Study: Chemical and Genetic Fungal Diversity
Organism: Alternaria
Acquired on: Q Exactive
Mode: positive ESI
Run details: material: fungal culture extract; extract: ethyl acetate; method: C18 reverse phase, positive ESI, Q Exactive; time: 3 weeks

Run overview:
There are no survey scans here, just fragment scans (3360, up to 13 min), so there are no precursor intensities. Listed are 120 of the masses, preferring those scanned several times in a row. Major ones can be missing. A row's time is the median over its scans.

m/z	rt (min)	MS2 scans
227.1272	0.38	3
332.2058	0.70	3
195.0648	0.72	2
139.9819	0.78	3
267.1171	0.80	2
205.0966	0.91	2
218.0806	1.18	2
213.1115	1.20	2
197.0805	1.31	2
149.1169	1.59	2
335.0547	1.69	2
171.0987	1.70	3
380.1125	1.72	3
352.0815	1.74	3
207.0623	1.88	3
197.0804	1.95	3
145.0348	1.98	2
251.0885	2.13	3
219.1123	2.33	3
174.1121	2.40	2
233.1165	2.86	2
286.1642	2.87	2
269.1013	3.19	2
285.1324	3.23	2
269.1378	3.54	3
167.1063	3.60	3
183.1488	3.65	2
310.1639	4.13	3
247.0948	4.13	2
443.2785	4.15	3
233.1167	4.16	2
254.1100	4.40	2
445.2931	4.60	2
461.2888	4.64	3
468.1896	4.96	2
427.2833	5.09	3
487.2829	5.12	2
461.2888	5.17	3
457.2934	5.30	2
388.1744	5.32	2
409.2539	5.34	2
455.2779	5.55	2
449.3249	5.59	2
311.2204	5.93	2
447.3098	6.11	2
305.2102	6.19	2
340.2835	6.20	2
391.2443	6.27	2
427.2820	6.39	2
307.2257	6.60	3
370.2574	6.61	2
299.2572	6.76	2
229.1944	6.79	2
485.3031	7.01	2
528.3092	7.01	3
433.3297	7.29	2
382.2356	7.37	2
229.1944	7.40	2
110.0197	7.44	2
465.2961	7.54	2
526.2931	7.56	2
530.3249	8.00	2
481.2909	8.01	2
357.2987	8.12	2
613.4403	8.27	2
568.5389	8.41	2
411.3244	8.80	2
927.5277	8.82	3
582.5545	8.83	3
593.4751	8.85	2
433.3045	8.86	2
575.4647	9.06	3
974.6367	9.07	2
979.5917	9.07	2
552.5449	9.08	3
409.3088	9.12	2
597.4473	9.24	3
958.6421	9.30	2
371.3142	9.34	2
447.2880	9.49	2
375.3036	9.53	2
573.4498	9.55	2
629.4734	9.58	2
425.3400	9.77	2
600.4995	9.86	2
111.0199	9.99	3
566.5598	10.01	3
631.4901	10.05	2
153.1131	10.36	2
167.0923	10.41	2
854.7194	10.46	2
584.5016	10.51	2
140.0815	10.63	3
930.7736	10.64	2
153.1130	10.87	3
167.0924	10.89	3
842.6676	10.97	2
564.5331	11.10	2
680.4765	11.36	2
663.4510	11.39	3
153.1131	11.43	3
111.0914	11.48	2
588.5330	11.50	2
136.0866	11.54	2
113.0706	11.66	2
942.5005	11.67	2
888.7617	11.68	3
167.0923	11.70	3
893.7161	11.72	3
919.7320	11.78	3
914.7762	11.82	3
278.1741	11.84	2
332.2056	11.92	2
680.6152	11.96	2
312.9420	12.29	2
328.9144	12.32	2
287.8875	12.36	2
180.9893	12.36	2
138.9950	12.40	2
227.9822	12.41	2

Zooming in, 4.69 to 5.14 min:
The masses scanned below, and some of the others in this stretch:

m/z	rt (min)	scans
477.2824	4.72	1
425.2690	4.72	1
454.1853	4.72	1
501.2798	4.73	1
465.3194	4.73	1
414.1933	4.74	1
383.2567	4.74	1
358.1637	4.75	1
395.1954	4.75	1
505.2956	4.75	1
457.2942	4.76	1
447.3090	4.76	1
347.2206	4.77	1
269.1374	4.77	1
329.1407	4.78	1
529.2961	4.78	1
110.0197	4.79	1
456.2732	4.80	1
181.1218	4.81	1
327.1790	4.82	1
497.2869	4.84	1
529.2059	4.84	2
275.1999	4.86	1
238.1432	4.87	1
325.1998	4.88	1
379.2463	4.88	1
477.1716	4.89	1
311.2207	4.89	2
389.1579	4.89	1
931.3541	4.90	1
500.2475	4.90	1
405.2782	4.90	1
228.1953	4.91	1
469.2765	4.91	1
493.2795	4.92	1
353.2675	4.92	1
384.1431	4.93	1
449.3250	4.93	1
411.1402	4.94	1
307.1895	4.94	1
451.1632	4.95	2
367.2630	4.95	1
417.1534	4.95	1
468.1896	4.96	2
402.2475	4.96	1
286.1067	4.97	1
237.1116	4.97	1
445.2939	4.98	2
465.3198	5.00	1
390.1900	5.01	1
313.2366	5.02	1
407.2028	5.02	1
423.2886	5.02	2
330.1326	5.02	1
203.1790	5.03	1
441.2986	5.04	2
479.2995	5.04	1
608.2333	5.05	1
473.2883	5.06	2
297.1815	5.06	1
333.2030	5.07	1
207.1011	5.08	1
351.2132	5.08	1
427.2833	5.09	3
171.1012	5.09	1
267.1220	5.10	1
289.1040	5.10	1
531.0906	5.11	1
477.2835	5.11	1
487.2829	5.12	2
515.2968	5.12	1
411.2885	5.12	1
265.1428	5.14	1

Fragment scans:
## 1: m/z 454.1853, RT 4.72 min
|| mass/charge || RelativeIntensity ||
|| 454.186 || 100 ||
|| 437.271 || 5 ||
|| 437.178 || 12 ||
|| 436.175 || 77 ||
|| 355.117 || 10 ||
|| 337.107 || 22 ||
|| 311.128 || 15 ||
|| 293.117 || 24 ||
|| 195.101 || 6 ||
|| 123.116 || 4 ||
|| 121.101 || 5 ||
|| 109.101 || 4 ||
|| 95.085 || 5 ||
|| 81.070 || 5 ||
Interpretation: Mass differences fit H2O to 436.175. Tentative formulas, best first: C25H28NO7+, score 0.77. If right, neutral C25H27NO7, [M+H]+. Assuming C25H28NO7+: assigned product ions: 436.175 C25H26NO6+, 355.117 C20H19O6+, 337.107 C20H17O5+, 311.128 C19H19O4+, 293.117 C19H17O3+, 195.101 C11H15O3+, 123.116 C9H15+, 109.101 C8H13+, 95.085 C7H11+, 81.070 C6H9+.

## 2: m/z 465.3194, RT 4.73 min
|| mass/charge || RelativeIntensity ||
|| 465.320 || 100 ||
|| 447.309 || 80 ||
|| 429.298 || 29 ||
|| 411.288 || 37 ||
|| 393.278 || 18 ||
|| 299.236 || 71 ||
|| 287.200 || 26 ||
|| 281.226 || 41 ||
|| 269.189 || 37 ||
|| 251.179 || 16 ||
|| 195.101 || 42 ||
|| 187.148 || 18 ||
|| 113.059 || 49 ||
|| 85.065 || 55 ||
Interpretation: Ion formula C27H45O6+; adduct and structure open. Confidence 1.00. Class: Steroids and steroid derivatives.
Assigned peaks: 465.320 C27H45O6+ precursor | 447.309 C27H43O5+ (H2O lost) | 429.298 C27H41O4+ (2 H2O lost) | 411.288 C27H39O3+ (3 H2O lost) | 393.278 C27H37O2+ | 299.236 C21H31O+ (C6H14O5 lost) | 287.200 C19H27O2+ (C8H18O4 lost) | 251.179 C19H23+ | 195.101 C11H15O3+ | 187.148 C14H19+ | 113.059 C6H9O2+ | 85.065 C5H9O+

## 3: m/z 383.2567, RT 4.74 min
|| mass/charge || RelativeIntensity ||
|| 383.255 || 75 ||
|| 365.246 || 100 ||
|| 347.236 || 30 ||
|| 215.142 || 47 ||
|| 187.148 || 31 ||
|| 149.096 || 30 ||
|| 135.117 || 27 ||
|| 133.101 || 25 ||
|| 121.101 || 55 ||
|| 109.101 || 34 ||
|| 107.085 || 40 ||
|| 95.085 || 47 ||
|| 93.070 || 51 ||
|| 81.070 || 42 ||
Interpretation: Ion formula C25H35O3+; adduct and structure open. Confidence 1.00.
Assigned peaks: 383.255 C25H35O3+ precursor | 365.246 C25H33O2+ (H2O lost) | 347.236 C25H31O+ (2 H2O lost) | 215.142 C15H19O+ (C10H16O2 lost) | 187.148 C14H19+ (C11H16O3 lost) | 149.096 C10H13O+ | 135.117 C10H15+ | 133.101 C10H13+ | 109.101 C8H13+ | 107.085 C8H11+ | 95.085 C7H11+ | 93.070 C7H9+ | 81.070 C6H9+

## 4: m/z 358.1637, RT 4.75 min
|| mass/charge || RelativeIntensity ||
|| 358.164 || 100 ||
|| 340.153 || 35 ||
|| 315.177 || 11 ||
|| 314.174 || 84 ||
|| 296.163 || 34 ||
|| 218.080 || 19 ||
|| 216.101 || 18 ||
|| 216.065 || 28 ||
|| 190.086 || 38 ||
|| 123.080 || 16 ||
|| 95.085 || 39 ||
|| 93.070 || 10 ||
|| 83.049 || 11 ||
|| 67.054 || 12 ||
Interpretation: Ion formula C20H24NO5+; adduct and structure open. Confidence 1.00.
Assigned peaks: 358.164 C20H24NO5+ precursor | 340.153 C20H22NO4+ (H2O lost) | 314.174 C19H24NO3+ (CO2 lost) | 296.163 C19H22NO2+ (CH2O3 lost) | 218.080 C12H12NO3+ (C8H12O2 lost) | 216.101 C13H14NO2+ (C7H10O3 lost) | 216.065 C12H10NO3+ (C8H14O2 lost) | 190.086 C11H12NO2+ (C9H12O3 lost) | 123.080 C8H11O+ | 95.085 C7H11+ | 93.070 C7H9+ | 83.049 C5H7O+ | 67.054 C5H7+

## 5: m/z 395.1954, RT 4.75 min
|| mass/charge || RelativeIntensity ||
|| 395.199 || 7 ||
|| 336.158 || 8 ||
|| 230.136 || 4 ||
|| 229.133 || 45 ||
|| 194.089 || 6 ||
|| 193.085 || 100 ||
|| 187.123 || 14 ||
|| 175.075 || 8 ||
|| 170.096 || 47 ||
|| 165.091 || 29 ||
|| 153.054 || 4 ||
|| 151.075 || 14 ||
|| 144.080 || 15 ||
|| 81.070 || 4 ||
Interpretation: Ion C23H27N2O4+, likely [M+H]+ of C23H26N2O4; structure open. Confidence 0.82.
Assigned peaks: 395.199 C23H27N2O4+ precursor | 336.158 C21H22NO3+ (C2H5NO lost) | 229.133 C14H17N2O+ (C9H10O3 lost) | 193.085 C11H13O3+ | 187.123 C12H15N2+ | 175.075 C11H11O2+ | 170.096 C12H12N+ | 165.091 C10H13O2+ | 153.054 C8H9O3+ | 151.075 C9H11O2+ | 144.080 C10H10N+ | 81.070 C6H9+

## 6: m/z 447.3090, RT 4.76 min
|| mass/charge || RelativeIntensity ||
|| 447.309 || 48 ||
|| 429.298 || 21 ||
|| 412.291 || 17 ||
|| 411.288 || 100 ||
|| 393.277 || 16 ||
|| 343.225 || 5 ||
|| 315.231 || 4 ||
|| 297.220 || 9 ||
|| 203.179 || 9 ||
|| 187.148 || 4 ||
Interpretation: Ion formula C27H43O5+; adduct and structure open. Confidence 1.00.
Assigned peaks: 447.309 C27H43O5+ precursor | 429.298 C27H41O4+ (H2O lost) | 411.288 C27H39O3+ (2 H2O lost) | 393.277 C27H37O2+ (3 H2O lost) | 343.225 C22H31O3+ (C5H12O2 lost) | 315.231 C21H31O2+ (C6H12O3 lost) | 297.220 C21H29O+ (C6H14O4 lost) | 203.179 C15H23+ | 187.148 C14H19+

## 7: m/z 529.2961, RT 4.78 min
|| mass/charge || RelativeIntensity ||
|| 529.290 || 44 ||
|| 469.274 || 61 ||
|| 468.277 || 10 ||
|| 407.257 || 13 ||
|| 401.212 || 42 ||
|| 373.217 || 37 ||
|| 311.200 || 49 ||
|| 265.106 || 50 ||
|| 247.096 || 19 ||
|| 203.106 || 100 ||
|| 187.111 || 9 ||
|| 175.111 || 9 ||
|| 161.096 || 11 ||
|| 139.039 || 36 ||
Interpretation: Mass differences fit C2H4O2 to 469.274. Fragments with one fitting formula: 139.039 C7H7O3+.

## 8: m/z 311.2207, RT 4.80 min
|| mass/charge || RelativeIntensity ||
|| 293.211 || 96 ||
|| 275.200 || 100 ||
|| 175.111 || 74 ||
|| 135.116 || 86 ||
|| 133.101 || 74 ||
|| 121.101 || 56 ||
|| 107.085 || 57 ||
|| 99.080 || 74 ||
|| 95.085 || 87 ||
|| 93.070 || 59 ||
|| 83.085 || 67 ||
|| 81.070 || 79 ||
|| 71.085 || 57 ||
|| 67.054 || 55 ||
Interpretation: Ion formula C18H31O4+; adduct and structure open. Confidence 1.00. Class: Fatty Acyls.
Assigned peaks: 293.211 C18H29O3+ (H2O lost) | 275.200 C18H27O2+ (2 H2O lost) | 135.116 C10H15+ (C8H16O4 lost) | 133.101 C10H13+ (C8H18O4 lost) | 107.085 C8H11+ | 99.080 C6H11O+ | 95.085 C7H11+ | 93.070 C7H9+ | 83.085 C6H11+ | 81.070 C6H9+ | 71.085 C5H11+ | 67.054 C5H7+

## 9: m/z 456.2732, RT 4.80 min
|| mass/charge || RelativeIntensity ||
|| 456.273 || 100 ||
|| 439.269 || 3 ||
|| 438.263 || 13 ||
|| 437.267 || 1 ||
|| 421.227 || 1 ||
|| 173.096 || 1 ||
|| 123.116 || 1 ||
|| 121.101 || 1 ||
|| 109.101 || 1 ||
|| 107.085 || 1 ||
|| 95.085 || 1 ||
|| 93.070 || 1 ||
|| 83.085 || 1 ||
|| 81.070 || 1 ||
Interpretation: Ion formula C27H38NO5+; adduct and structure open. Confidence 0.91.
Assigned peaks: 456.273 C27H38NO5+ precursor | 438.263 C27H36NO4+ (H2O lost) | 173.096 C12H13O+ | 123.116 C9H15+ | 109.101 C8H13+ | 107.085 C8H11+ | 95.085 C7H11+ | 93.070 C7H9+ | 83.085 C6H11+ | 81.070 C6H9+

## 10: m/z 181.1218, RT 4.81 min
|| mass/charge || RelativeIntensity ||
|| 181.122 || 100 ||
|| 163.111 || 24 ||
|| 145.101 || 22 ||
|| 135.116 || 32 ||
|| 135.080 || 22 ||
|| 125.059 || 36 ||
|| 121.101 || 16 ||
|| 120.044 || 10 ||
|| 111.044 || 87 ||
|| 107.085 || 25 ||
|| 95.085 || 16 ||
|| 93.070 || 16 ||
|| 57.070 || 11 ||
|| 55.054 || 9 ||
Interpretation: Ion C11H17O2+, likely [M+H]+ of C11H16O2; structure open. Confidence 0.84.
Assigned peaks: 181.122 C11H17O2+ precursor | 163.111 C11H15O+ (H2O lost) | 145.101 C11H13+ (2 H2O lost) | 135.116 C10H15+ (CH2O2 lost) | 135.080 C9H11O+ (C2H6O lost) | 125.059 C7H9O2+ (C4H8 lost) | 111.044 C6H7O2+ (C5H10 lost) | 107.085 C8H11+ (C3H6O2 lost) | 95.085 C7H11+ (C4H6O2 lost) | 93.070 C7H9+ (C4H8O2 lost) | 57.070 C4H9+ (C7H8O2 lost) | 55.054 C4H7+ (C7H10O2 lost)

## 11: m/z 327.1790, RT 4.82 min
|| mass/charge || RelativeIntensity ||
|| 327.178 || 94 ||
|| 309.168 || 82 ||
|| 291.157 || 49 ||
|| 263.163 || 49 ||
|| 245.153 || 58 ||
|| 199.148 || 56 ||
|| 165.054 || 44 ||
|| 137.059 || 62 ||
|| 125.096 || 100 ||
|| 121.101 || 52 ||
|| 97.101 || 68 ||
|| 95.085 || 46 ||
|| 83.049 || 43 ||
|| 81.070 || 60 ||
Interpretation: Ion formula C17H27O6+; adduct and structure open. Confidence 0.99.
Assigned peaks: 327.178 C17H27O6+ precursor | 309.168 C17H25O5+ (H2O lost) | 263.163 C16H23O3+ (CH2O2 + H2O lost) | 245.153 C16H21O2+ | 199.148 C15H19+ | 165.054 C9H9O3+ (C8H18O3 lost) | 137.059 C8H9O2+ (C9H18O4 lost) | 125.096 C8H13O+ | 97.101 C7H13+ | 95.085 C7H11+ | 83.049 C5H7O+ | 81.070 C6H9+

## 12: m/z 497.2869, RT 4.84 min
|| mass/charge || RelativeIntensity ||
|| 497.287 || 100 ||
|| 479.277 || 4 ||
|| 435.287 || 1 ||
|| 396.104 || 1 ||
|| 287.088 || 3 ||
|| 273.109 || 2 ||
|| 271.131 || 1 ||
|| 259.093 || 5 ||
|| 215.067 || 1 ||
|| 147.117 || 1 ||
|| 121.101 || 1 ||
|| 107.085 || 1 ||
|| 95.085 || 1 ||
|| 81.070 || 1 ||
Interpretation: Mass differences fit H2O to 479.277. Tentative formulas, best first: C23H46O9P+, score 0.72; C25H46KO7+, score 0.18. If right, neutral C23H45O9P, [M+H]+. Assuming C23H46O9P+: peaks explained: 479.277 C23H44O8P+, 435.287 C22H44O6P+, 287.088 C9H20O8P+, 273.109 C9H22O7P+, 259.093 C8H20O7P+, 215.067 C6H16O6P+, 147.117 C11H15+, 107.085 C8H11+, 95.085 C7H11+, 81.070 C6H9+.

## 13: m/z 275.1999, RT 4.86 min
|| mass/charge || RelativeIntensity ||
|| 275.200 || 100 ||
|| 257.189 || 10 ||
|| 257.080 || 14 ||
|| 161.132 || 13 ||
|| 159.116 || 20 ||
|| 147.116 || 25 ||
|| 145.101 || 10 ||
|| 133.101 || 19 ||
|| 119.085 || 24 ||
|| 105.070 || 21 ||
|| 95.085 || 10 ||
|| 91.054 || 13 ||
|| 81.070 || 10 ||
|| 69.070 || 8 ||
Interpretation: Ion formula C18H27O2+; adduct and structure open. Confidence 1.00. Class: Fatty Acyls. May be an in-source fragment.
Assigned peaks: 275.200 C18H27O2+ precursor | 257.189 C18H25O+ (H2O lost) | 161.132 C12H17+ (C6H10O2 lost) | 159.116 C12H15+ (C6H12O2 lost) | 147.116 C11H15+ (C7H12O2 lost) | 145.101 C11H13+ (C7H14O2 lost) | 133.101 C10H13+ (C8H14O2 lost) | 119.085 C9H11+ (C9H16O2 lost) | 105.070 C8H9+ (C10H18O2 lost) | 95.085 C7H11+ (C11H16O2 lost) | 91.054 C7H7+ (C11H20O2 lost) | 81.070 C6H9+ (C12H18O2 lost) | 69.070 C5H9+

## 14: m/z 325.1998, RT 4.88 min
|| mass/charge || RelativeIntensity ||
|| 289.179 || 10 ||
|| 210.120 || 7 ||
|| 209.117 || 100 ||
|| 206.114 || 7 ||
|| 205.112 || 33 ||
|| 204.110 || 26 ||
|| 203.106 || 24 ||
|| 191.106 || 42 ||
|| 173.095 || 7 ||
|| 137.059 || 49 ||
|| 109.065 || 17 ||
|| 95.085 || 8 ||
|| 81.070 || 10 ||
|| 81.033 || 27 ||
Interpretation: Ion formula C18H29O5+; adduct and structure open. Confidence 0.93.
Assigned peaks: 289.179 C18H25O3+ (2 H2O lost) | 209.117 C12H17O3+ (C6H12O2 lost) | 191.106 C12H15O2+ (C6H14O3 lost) | 173.095 C12H13O+ | 137.059 C8H9O2+ (C10H20O3 lost) | 109.065 C7H9O+ | 95.085 C7H11+ | 81.070 C6H9+ | 81.033 C5H5O+

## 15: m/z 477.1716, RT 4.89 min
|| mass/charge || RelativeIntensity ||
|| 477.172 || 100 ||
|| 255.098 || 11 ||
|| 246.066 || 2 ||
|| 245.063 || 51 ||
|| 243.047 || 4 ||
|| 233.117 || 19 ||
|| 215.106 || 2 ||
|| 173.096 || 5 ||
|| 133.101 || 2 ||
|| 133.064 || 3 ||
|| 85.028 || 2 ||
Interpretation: Ion C22H30NaO10+, likely [M+Na]+ of C22H30O10; structure open. Confidence 0.99.
Assigned peaks: 477.172 C22H30NaO10+ precursor | 255.098 C14H16NaO3+ | 245.063 C8H14NaO7+ | 243.047 C8H12NaO7+ | 233.117 C14H17O3+ | 215.106 C14H15O2+ | 173.096 C12H13O+ | 133.101 C10H13+ | 133.064 C9H9O+ | 85.028 C4H5O2+

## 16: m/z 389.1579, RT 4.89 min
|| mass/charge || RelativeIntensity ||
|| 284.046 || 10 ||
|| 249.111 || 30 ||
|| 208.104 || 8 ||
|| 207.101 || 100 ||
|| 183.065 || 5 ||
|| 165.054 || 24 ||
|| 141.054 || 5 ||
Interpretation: Ion C21H25O7+, likely [M+H]+ of C21H24O7; structure open. Confidence 0.95.
Assigned peaks: 249.111 C14H17O4+ (C7H8O3 lost) | 207.101 C12H15O3+ (C9H10O4 lost) | 183.065 C9H11O4+ | 165.054 C9H9O3+ | 141.054 C7H9O3+

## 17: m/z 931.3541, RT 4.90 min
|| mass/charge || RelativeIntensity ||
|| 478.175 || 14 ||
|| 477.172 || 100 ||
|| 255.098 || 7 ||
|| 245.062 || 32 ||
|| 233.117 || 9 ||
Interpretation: Appears at about the same time as scan 15, and together they fit one molecule, C22H30O10, as [M+Na]+ there and [2M+Na]+ here. The ion is then C44H60NaO20+.
Assigned peaks: 477.172 C22H30NaO10+ | 255.098 C14H16NaO3+ | 245.062 C8H14NaO7+ | 233.117 C14H17O3+

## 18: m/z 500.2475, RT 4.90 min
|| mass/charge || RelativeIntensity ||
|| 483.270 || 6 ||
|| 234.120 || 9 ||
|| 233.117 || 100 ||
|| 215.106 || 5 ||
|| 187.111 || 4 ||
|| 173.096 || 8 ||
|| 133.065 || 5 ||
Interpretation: Ion C24H38NO10+, likely [M+NH4]+ of C24H34O10; structure open. Confidence 0.76.
Assigned peaks: 233.117 C14H17O3+ | 215.106 C14H15O2+ | 187.111 C13H15O+ | 173.096 C12H13O+ | 133.065 C9H9O+

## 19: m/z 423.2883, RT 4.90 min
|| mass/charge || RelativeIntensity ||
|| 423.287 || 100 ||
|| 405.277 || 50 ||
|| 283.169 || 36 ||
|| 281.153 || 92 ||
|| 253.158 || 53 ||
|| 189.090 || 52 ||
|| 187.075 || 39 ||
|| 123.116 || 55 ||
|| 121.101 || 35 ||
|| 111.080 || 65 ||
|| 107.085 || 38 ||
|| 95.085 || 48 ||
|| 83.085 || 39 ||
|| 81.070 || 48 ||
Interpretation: Tentative composition C28H39O3+. Confidence 0.81.
Assigned peaks: 423.287 C28H39O3+ precursor | 405.277 C28H37O2+ (H2O lost) | 283.169 C19H23O2+ (C9H16O lost) | 281.153 C19H21O2+ (C9H18O lost) | 253.158 C18H21O+ (C10H18O2 lost) | 189.090 C12H13O2+ | 187.075 C12H11O2+ | 123.116 C9H15+ | 111.080 C7H11O+ | 107.085 C8H11+ | 95.085 C7H11+ | 83.085 C6H11+ | 81.070 C6H9+

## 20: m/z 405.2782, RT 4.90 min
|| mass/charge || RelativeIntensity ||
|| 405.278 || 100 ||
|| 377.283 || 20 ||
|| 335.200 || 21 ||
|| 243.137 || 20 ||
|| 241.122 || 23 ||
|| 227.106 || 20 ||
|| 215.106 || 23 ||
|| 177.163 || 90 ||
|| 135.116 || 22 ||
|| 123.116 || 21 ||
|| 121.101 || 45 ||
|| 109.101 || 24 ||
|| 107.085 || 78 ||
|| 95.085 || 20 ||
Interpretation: Formula only (level 4): ion C28H37O2+; adduct uncertain.
Assigned peaks: 405.278 C28H37O2+ precursor | 377.283 C27H37O+ (CO lost) | 335.200 C23H27O2+ (C5H10 lost) | 243.137 C16H19O2+ (C12H18 lost) | 241.122 C16H17O2+ (C12H20 lost) | 227.106 C15H15O2+ (C13H22 lost) | 215.106 C14H15O2+ (C14H22 lost) | 177.163 C13H21+ | 135.116 C10H15+ | 123.116 C9H15+ | 109.101 C8H13+ | 107.085 C8H11+ | 95.085 C7H11+

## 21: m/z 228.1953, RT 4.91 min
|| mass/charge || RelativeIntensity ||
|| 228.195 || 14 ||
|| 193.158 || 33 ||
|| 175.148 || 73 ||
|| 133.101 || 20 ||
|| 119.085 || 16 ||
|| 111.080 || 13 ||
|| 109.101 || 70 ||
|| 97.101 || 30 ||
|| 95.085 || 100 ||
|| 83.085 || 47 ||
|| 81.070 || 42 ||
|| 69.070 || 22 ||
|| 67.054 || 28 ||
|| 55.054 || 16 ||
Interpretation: Ion formula C13H26NO2+; adduct and structure open. Confidence 1.00. Class: Fatty Acyls.
Assigned peaks: 228.195 C13H26NO2+ precursor | 193.158 C13H21O+ (H2O + NH3 lost) | 175.148 C13H19+ (2 H2O + NH3 lost) | 133.101 C10H13+ | 119.085 C9H11+ | 111.080 C7H11O+ (C6H15NO lost) | 109.101 C8H13+ (C5H13NO2 lost) | 97.101 C7H13+ (C6H13NO2 lost) | 95.085 C7H11+ (C6H15NO2 lost) | 83.085 C6H11+ (C7H15NO2 lost) | 81.070 C6H9+ (C7H17NO2 lost) | 69.070 C5H9+ (C8H17NO2 lost) | 67.054 C5H7+ (C8H19NO2 lost) | 55.054 C4H7+ (C9H19NO2 lost)

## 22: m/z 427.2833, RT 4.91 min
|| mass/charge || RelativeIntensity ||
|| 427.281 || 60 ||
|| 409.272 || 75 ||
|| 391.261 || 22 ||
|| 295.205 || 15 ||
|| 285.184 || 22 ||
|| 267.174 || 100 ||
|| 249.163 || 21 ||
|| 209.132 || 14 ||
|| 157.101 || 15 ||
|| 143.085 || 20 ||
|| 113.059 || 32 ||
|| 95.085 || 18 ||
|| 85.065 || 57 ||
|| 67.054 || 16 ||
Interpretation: Ion formula C27H39O4+; adduct and structure open. Confidence 0.99. Class: Steroids and steroid derivatives.
Assigned peaks: 427.281 C27H39O4+ precursor | 409.272 C27H37O3+ (H2O lost) | 391.261 C27H35O2+ (2 H2O lost) | 295.205 C21H27O+ (C6H12O3 lost) | 285.184 C19H25O2+ (C8H14O2 lost) | 267.174 C19H23O+ (C8H16O3 lost) | 249.163 C19H21+ (C8H18O4 lost) | 209.132 C16H17+ | 157.101 C12H13+ | 143.085 C11H11+ | 113.059 C6H9O2+ | 95.085 C7H11+ | 85.065 C5H9O+ | 67.054 C5H7+

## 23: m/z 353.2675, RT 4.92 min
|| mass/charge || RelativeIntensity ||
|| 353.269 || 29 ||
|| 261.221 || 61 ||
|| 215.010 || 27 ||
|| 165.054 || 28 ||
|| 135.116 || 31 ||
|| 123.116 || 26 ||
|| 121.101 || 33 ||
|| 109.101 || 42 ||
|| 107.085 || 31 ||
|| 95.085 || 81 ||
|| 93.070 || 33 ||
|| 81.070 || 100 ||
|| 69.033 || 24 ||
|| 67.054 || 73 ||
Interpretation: [M+H]+ of MG 18:3, C21H36O4. Confidence 0.92.
Assigned peaks: 353.269 C21H37O4+ precursor | 261.221 C18H29O+ (C3H8O3 lost) | 165.054 C9H9O3+ | 135.116 C10H15+ | 123.116 C9H15+ | 109.101 C8H13+ | 107.085 C8H11+ | 95.085 C7H11+ | 93.070 C7H9+ | 81.070 C6H9+ | 69.033 C4H5O+ | 67.054 C5H7+

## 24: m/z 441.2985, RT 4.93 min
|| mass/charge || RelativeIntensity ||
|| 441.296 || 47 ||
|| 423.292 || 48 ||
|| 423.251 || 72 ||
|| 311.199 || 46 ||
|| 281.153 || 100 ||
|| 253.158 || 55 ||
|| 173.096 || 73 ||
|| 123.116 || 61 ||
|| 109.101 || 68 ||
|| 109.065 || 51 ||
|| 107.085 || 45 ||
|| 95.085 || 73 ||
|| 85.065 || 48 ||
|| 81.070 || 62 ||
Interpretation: Ion formula C28H41O4+; adduct and structure open. Confidence 0.97.
Assigned peaks: 441.296 C28H41O4+ precursor | 311.199 C21H27O2+ (C7H14O2 lost) | 281.153 C19H21O2+ (C9H20O2 lost) | 253.158 C18H21O+ (C10H20O3 lost) | 173.096 C12H13O+ | 123.116 C9H15+ | 109.101 C8H13+ | 109.065 C7H9O+ | 107.085 C8H11+ | 95.085 C7H11+ | 85.065 C5H9O+ | 81.070 C6H9+

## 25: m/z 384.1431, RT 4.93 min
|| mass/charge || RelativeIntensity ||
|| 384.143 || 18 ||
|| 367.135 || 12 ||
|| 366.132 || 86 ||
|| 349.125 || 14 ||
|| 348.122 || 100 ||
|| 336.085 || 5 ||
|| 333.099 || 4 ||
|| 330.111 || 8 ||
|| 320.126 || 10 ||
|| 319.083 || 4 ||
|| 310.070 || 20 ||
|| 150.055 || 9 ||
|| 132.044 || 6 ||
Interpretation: Ion C21H22NO6+, likely [M+H]+ of C21H21NO6; structure open. Confidence 0.94.
Assigned peaks: 384.143 C21H22NO6+ precursor | 366.132 C21H20NO5+ (H2O lost) | 348.122 C21H18NO4+ (2 H2O lost) | 336.085 C19H14NO5+ | 330.111 C21H16NO3+ (3 H2O lost) | 320.126 C20H18NO3+ (CH2O2 + H2O lost) | 310.070 C17H12NO5+ (C4H10O lost) | 150.055 C8H8NO2+ | 132.044 C8H6NO+

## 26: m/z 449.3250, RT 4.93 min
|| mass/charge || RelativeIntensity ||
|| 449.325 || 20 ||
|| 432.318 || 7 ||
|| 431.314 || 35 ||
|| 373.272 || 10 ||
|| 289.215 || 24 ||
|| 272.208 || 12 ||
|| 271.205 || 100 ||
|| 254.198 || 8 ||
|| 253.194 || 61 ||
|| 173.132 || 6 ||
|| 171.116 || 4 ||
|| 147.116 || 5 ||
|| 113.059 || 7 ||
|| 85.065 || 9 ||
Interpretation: Ion C27H45O5+, likely [M+H]+ of C27H44O5; structure open. Confidence 0.98. Class: Steroids and steroid derivatives.
Assigned peaks: 449.325 C27H45O5+ precursor | 431.314 C27H43O4+ (H2O lost) | 373.272 C24H37O3+ (C3H8O2 lost) | 289.215 C19H29O2+ (C8H16O3 lost) | 271.205 C19H27O+ (C8H18O4 lost) | 173.132 C13H17+ | 171.116 C13H15+ | 147.116 C11H15+ | 113.059 C6H9O2+ | 85.065 C5H9O+

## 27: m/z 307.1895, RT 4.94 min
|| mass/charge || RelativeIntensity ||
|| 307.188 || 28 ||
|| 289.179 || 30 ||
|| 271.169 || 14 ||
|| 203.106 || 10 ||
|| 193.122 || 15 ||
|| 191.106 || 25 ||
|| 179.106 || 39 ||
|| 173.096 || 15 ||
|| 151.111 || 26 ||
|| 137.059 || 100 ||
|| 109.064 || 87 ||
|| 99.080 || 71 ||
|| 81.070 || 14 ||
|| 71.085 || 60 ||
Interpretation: Ion formula C18H27O4+; adduct and structure open. Confidence 1.00.
Assigned peaks: 307.188 C18H27O4+ precursor | 289.179 C18H25O3+ (H2O lost) | 271.169 C18H23O2+ (2 H2O lost) | 203.106 C13H15O2+ (C5H12O2 lost) | 193.122 C12H17O2+ (C6H10O2 lost) | 191.106 C12H15O2+ (C6H12O2 lost) | 179.106 C11H15O2+ (C7H12O2 lost) | 173.096 C12H13O+ (C6H14O3 lost) | 151.111 C10H15O+ (C8H12O3 lost) | 137.059 C8H9O2+ (C10H18O2 lost) | 109.064 C7H9O+ (C11H18O3 lost) | 99.080 C6H11O+ | 81.070 C6H9+ | 71.085 C5H11+

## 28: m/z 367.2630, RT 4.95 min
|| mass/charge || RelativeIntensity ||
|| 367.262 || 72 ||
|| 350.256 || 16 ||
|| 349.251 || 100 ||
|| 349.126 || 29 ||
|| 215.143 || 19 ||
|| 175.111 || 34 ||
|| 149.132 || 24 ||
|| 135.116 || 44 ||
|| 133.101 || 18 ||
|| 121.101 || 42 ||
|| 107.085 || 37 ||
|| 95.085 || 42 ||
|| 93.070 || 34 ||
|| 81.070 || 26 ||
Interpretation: Tentative composition C25H35O2+. Confidence 0.81.
Assigned peaks: 367.262 C25H35O2+ precursor | 349.251 C25H33O+ (H2O lost) | 215.143 C15H19O+ (C10H16O lost) | 175.111 C12H15O+ (C13H20O lost) | 149.132 C11H17+ | 135.116 C10H15+ | 133.101 C10H13+ | 107.085 C8H11+ | 95.085 C7H11+ | 93.070 C7H9+ | 81.070 C6H9+

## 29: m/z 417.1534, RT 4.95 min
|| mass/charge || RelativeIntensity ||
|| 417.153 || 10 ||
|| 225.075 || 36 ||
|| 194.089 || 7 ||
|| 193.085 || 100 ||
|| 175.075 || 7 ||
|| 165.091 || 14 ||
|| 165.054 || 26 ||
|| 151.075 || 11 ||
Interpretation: Tentative composition C22H25O8+. Confidence 0.61.
Assigned peaks: 417.153 C22H25O8+ precursor | 225.075 C11H13O5+ (C11H12O3 lost) | 193.085 C11H13O3+ | 175.075 C11H11O2+ | 165.091 C10H13O2+ | 165.054 C9H9O3+ | 151.075 C9H11O2+

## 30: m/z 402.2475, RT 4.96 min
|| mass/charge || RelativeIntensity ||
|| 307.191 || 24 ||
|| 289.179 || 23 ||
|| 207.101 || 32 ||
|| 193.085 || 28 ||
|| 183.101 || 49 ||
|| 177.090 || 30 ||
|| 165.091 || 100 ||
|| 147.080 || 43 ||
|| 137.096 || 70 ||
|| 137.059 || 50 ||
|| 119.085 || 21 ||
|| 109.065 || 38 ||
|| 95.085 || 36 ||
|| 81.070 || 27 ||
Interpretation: Tentative composition C20H36NO7+. Confidence 0.65.
Assigned peaks: 307.191 C18H27O4+ | 289.179 C18H25O3+ | 207.101 C12H15O3+ | 193.085 C11H13O3+ | 183.101 C10H15O3+ | 177.090 C11H13O2+ | 165.091 C10H13O2+ | 147.080 C10H11O+ | 137.096 C9H13O+ | 137.059 C8H9O2+ | 119.085 C9H11+ | 109.065 C7H9O+ | 95.085 C7H11+ | 81.070 C6H9+

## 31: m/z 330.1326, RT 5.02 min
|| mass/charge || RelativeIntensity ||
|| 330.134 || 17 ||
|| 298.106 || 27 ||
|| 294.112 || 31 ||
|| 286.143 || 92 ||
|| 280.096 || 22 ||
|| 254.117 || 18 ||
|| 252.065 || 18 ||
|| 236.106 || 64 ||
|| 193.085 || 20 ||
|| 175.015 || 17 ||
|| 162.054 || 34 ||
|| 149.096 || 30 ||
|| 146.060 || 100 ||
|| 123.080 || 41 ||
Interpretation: Ion C18H20NO5+, likely [M+H]+ of C18H19NO5; structure open. Confidence 0.82.
Assigned peaks: 330.134 C18H20NO5+ precursor | 298.106 C17H16NO4+ (CH4O lost) | 294.112 C18H16NO3+ (2 H2O lost) | 286.143 C17H20NO3+ (CO2 lost) | 280.096 C17H14NO3+ | 254.117 C16H16NO2+ (C2H4O3 lost) | 252.065 C15H10NO3+ | 236.106 C16H14NO+ (C2H6O4 lost) | 193.085 C11H13O3+ (C7H7NO2 lost) | 162.054 C9H8NO2+ (C9H12O3 lost) | 149.096 C10H13O+ (C8H7NO4 lost) | 146.060 C9H8NO+ (C9H12O4 lost) | 123.080 C8H11O+

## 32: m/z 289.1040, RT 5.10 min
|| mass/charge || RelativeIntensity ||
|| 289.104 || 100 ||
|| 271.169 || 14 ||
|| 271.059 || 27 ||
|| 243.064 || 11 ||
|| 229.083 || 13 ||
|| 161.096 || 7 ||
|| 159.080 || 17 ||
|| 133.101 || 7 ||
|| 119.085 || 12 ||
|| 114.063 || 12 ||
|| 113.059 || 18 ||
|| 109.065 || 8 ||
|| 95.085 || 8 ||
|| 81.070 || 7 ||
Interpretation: Ion C14H18NaO5+, likely [M+Na]+ of C14H18O5; structure open. Confidence 0.97.
Assigned peaks: 289.104 C14H18NaO5+ precursor | 229.083 C12H14NaO3+ (C2H4O2 lost) | 161.096 C11H13O+ (C3H5NaO4 lost) | 159.080 C11H11O+ (C3H7NaO4 lost) | 133.101 C10H13+ (C4H5NaO5 lost) | 119.085 C9H11+ (C5H7NaO5 lost) | 113.059 C6H9O2+ (C8H9NaO3 lost) | 109.065 C7H9O+ (C7H9NaO4 lost) | 95.085 C7H11+ (C7H7NaO5 lost) | 81.070 C6H9+

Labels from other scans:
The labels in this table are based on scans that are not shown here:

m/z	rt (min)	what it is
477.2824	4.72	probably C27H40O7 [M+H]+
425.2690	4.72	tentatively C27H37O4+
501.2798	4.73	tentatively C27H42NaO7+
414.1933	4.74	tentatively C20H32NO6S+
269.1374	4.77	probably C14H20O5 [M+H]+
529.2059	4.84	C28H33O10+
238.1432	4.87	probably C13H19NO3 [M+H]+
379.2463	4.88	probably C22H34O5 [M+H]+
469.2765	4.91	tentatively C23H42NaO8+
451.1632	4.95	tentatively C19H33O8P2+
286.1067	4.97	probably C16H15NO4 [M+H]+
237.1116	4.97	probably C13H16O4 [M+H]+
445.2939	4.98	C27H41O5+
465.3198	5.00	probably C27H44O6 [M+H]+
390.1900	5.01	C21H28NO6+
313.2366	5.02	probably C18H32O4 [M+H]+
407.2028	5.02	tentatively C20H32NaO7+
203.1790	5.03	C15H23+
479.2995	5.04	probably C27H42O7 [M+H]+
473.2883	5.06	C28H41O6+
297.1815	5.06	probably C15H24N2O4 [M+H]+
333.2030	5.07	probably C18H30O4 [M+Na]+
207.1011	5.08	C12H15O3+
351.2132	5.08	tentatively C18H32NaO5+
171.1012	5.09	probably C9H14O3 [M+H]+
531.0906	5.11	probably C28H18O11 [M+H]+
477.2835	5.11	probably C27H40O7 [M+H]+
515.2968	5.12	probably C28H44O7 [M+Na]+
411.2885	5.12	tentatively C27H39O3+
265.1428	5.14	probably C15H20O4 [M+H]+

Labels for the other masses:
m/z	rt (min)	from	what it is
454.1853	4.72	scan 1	unknown
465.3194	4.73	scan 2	C27H45O6+
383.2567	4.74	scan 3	C25H35O3+
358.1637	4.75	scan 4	C20H24NO5+
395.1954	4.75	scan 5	probably C23H26N2O4 [M+H]+
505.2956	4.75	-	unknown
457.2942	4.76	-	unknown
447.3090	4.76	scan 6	C27H43O5+
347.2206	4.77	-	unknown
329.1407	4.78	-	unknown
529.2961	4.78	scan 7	unknown
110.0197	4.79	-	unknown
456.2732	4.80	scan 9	C27H38NO5+
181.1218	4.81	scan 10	probably C11H16O2 [M+H]+
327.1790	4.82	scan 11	C17H27O6+
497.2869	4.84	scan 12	unknown
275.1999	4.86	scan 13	C18H27O2+
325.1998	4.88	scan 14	C18H29O5+
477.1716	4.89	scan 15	probably C22H30O10 [M+Na]+
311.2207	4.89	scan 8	C18H31O4+
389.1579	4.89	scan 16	probably C21H24O7 [M+H]+
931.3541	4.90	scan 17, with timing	probably [2M+Na]+ of the molecule that gives 477.1716 (C22H30O10)
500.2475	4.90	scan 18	probably C24H34O10 [M+NH4]+
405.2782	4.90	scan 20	C28H37O2+
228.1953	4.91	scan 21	C13H26NO2+
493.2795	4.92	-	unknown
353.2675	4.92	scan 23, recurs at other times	MG 18:3, C21H36O4 [M+H]+ (perhaps background, or a peak's tail)
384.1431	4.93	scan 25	probably C21H21NO6 [M+H]+
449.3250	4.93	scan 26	probably C27H44O5 [M+H]+
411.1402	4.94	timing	probably [M+Na]+ of the molecule that gives 389.1579 (C21H24O7)
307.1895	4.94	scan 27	C18H27O4+
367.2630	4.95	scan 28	tentatively C25H35O2+
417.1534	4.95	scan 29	tentatively C22H25O8+
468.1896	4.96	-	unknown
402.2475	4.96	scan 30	tentatively C20H36NO7+
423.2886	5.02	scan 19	tentatively C28H39O3+
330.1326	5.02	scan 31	probably C18H19NO5 [M+H]+
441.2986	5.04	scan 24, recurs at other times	C28H41O4+ (perhaps background, or a peak's tail)
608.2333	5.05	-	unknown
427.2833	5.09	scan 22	C27H39O4+
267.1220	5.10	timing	probably [M+H]+ of the molecule that gives 289.1040 (C14H18O5)
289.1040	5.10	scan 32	probably C14H18O5 [M+Na]+
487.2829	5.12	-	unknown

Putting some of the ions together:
- At 4.89 min, 2 masses probably come from one molecule, C22H30O10: 477.1716 [M+Na]+ and 931.3541 [2M+Na]+.
- At 4.89 min, 2 masses probably come from one molecule, C21H24O7: 389.1579 [M+H]+ and 411.1402 [M+Na]+.
- At 5.10 min, 2 masses probably come from one molecule, C14H18O5: 289.1040 [M+Na]+ and 267.1220 [M+H]+.